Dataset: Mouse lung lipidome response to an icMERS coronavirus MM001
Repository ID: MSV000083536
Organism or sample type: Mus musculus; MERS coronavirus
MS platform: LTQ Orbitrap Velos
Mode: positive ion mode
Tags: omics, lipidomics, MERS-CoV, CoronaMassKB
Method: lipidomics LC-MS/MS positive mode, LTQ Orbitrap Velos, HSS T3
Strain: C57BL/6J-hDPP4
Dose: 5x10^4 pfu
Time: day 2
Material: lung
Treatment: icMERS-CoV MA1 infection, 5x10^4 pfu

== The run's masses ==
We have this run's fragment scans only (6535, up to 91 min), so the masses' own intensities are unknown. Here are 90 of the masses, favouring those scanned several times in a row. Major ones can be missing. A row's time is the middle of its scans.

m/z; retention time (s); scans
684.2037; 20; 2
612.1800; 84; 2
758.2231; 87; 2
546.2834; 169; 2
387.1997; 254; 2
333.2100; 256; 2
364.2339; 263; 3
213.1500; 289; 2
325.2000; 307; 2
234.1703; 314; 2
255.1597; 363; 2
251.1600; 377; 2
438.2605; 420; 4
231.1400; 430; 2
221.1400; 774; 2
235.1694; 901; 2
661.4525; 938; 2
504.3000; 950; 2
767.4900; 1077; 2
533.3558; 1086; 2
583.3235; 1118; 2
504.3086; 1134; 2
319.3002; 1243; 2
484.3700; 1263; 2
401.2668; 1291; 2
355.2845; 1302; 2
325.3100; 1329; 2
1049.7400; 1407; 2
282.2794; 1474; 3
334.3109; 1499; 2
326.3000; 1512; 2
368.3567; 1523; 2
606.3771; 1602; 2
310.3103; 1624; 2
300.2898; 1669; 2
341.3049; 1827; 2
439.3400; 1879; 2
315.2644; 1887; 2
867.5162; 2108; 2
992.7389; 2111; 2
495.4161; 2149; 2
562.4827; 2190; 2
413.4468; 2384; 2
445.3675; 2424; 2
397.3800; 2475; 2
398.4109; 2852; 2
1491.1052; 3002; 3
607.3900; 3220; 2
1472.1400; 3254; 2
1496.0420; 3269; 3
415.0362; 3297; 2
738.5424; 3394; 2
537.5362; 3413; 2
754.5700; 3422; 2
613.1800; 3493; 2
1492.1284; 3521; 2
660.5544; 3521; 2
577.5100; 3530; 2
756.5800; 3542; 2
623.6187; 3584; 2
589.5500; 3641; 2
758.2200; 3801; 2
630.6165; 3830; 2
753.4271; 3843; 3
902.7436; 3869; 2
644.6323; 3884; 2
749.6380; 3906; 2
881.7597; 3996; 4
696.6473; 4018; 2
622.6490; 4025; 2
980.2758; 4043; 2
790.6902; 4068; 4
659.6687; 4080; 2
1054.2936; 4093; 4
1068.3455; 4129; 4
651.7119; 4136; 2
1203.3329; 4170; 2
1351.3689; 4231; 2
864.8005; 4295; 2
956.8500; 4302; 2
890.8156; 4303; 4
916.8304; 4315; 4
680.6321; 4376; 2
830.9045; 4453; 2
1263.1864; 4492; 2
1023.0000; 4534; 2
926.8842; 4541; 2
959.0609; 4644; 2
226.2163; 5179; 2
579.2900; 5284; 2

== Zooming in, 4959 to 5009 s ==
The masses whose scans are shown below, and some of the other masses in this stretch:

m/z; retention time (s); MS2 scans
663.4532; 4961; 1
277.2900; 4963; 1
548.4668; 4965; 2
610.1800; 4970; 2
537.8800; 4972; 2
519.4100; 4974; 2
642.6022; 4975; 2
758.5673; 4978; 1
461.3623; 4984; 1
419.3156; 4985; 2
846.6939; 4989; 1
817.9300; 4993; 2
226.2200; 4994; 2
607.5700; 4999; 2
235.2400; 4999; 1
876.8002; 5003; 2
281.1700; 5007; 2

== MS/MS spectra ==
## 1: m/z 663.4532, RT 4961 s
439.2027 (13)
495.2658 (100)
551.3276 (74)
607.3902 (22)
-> [M+H]+ of C42H63O4P, probably Tris(2,4-di-tert-butylphenyl)phosphate, CC(C)(C)c1ccc(OP(=O)(Oc2ccc(C(C)(C)C)cc2C(C)(C)C)Oc2ccc(C(C)(C)C)cc2C(C)(C)C)c(C(C)(C)C)c1. Estimated probability 0.80. Likely class: Organic phosphoric acids and derivatives.
Possible structures for C42H63O4P [M+H]+ (probability): Tris(2,4-di-tert-butylphenyl)phosphate, CC(C)(C)c1ccc(OP(=O)(Oc2ccc(C(C)(C)C)cc2C(C)(C)C)Oc2ccc(C(C)(C)C)cc2C(C)(C)C)c(C(C)(C)C)c1 (80%) | tris(3,5-ditert-butylphenyl) phosphate, CC(C)(C)c1cc(OP(=O)(Oc2cc(C(C)(C)C)cc(C(C)(C)C)c2)Oc2cc(C(C)(C)C)cc(C(C)(C)C)c2)cc(C(C)(C)C)c1 (4%) | other (16%)
Assigned peaks: 439.2027 C26H32O4P+ | 495.2658 C30H40O4P+ | 551.3276 C34H48O4P+ | 607.3902 C38H56O4P+ (C4H8 lost)

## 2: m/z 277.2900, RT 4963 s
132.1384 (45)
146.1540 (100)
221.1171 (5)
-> No confident match or formula.

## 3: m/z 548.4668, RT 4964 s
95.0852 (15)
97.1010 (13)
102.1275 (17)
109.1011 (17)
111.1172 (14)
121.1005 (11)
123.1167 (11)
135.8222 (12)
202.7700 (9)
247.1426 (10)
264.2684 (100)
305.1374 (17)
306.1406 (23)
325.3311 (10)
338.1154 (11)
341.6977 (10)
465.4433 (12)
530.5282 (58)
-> Best ion formula, uncertain: C34H62NO4+. Estimated probability 0.53.
Assigned peaks: 95.0852 C7H11+ | 97.1010 C7H13+ | 102.1275 C6H16N+ | 109.1011 C8H13+ | 111.1172 C8H15+ | 121.1005 C9H13+ | 123.1167 C9H15+ | 264.2684 C18H34N+

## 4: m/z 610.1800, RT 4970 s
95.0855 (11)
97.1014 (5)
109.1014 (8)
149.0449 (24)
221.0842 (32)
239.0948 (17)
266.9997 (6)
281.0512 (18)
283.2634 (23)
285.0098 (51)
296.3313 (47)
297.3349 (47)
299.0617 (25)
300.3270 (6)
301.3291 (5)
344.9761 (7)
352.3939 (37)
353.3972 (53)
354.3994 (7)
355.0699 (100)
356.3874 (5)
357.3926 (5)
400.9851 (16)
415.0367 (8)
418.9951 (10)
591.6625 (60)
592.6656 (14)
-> Low-mass fragments fit 109.1014 C8H13+, 95.0855 C7H11+.

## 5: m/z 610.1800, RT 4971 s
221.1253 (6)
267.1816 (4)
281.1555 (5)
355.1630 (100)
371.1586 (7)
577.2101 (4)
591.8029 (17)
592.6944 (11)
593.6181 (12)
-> Reads as siloxane background ion. This scan alone may not settle the call. Estimated probability 0.93.

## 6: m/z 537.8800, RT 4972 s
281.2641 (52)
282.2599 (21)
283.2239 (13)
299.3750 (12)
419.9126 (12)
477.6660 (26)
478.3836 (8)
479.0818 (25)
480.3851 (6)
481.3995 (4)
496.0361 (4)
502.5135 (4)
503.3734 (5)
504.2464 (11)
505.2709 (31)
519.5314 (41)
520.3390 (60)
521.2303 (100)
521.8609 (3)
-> Reads as inorganic or metal-containing ion. This scan alone may not settle the call. Estimated probability 0.78.

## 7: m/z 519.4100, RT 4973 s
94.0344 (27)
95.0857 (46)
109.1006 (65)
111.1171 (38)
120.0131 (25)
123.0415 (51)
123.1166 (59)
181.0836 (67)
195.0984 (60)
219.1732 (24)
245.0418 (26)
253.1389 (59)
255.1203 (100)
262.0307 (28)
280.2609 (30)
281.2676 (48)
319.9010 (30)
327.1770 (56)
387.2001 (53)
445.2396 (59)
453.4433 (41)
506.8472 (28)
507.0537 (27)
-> Low-mass fragments fit 123.1166 C9H15+, 111.1171 C8H15+, 95.0857 C7H11+.

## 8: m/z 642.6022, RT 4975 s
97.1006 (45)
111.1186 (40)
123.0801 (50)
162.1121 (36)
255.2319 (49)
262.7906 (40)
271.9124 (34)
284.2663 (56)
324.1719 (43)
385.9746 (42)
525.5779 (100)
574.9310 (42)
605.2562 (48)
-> Best ion formula, uncertain: C39H80NO5+. This scan alone may not settle the call.

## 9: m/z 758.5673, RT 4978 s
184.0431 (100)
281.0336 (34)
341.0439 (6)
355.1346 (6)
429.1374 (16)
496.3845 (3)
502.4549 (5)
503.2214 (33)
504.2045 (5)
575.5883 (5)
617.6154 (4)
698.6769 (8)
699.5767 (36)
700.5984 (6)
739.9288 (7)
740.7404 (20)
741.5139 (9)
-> Best ion formula, uncertain: C42H81NO8P+.

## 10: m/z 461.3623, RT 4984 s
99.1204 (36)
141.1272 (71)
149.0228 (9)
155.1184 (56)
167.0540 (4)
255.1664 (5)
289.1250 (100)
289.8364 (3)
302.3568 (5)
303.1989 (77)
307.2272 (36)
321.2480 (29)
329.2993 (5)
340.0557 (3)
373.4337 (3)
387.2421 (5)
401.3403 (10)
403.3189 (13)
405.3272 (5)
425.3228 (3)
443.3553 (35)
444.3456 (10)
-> Best ion formula, uncertain: C29H49O4+. Much of the strong signal is not assigned to this ion.

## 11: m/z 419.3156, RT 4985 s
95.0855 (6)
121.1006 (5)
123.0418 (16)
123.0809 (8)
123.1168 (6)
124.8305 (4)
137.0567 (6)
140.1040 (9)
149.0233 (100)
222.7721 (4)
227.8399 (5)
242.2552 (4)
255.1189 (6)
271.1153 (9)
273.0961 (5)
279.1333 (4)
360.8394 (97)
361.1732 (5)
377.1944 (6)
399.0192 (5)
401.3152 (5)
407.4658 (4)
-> Best ion formula, uncertain: C26H43O4+. This scan alone may not settle the call.

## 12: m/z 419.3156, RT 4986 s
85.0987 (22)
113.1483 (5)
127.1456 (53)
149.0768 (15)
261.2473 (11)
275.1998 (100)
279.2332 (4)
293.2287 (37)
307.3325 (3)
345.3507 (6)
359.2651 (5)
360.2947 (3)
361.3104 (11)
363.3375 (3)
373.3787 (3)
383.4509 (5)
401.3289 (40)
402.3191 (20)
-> Best ion formula, uncertain: C26H43O4+. Much of the strong signal is not assigned to this ion.

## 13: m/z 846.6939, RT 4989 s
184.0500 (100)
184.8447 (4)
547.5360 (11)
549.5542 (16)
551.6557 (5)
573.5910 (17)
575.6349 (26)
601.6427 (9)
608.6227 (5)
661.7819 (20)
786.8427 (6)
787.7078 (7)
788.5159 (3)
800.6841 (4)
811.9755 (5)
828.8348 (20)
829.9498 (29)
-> Best ion formula, uncertain: C48H97NO8P+. Estimated probability 0.53.

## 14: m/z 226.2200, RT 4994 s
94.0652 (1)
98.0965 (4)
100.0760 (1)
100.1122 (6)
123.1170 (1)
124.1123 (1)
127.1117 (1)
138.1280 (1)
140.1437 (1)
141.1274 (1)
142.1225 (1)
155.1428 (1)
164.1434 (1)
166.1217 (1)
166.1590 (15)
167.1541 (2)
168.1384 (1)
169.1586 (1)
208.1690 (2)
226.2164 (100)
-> Unassigned.

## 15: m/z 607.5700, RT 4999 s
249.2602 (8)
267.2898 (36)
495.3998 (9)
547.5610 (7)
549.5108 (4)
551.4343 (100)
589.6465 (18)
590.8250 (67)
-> The ion is C39H75O4+. This scan alone may not settle the call.

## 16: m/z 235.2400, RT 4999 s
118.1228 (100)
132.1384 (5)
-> Best ion formula, uncertain: C12H31N2O2+. Estimated probability 0.81.
Assigned peaks: 118.1228 C6H16NO+ | 132.1384 C7H18NO+

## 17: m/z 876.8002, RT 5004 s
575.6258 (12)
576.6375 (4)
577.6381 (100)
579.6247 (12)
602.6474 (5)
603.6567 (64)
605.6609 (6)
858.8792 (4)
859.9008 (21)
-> The ion is C55H106NO6+. This scan alone may not settle the call.

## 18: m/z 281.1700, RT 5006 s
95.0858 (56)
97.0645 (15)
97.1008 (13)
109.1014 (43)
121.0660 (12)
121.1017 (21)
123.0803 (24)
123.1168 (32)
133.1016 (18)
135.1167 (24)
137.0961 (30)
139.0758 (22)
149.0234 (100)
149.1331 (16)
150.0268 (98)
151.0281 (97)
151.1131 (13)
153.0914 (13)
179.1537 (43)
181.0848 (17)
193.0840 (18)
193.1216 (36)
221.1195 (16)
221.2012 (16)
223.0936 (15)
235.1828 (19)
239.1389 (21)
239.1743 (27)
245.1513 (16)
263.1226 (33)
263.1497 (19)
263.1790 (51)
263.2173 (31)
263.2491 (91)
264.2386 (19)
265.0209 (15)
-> Low-mass fragments fit 151.1131 C10H15O+, 149.1331 C11H17+, 135.1167 C10H15+, 133.1016 C10H13+, 123.1168 C9H15+, 121.1017 C9H13+, 121.0660 C8H9O+, 109.1014 C8H13+, 97.1008 C7H13+, 95.0858 C7H11+.

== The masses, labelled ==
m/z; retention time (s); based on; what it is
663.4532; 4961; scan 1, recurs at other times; likely Tris(2,4-di-tert-butylphenyl)phosphate, C42H63O4P [M+H]+, usually a lab contaminant (perhaps background, or a peak's tail)
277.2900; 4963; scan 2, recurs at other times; no label (perhaps background, or a peak's tail)
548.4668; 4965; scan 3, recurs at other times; tentatively C34H62NO4+ (perhaps background, or a peak's tail)
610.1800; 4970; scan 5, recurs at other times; probably a siloxane background ion (perhaps background, or a peak's tail)
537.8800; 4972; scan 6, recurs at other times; probably an inorganic or metal-containing ion (perhaps background, or a peak's tail)
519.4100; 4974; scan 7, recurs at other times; no label (perhaps background, or a peak's tail)
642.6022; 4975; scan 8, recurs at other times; tentatively C39H80NO5+ (perhaps background, or a peak's tail)
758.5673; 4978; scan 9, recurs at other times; tentatively C42H81NO8P+ (perhaps background, or a peak's tail)
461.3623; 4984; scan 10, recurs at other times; tentatively C29H49O4+ (the spectrum may be mixed) (perhaps background, or a peak's tail)
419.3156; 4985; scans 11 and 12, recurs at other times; tentatively C26H43O4+ (perhaps background, or a peak's tail)
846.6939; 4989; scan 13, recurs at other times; tentatively C48H97NO8P+ (perhaps background, or a peak's tail)
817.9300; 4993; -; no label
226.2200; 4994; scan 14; no label
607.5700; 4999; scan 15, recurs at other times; probably C39H75O4+ (perhaps background, or a peak's tail)
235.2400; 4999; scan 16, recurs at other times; tentatively C12H31N2O2+ (perhaps background, or a peak's tail)
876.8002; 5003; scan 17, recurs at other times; probably C55H106NO6+ (perhaps background, or a peak's tail)
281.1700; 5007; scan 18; no label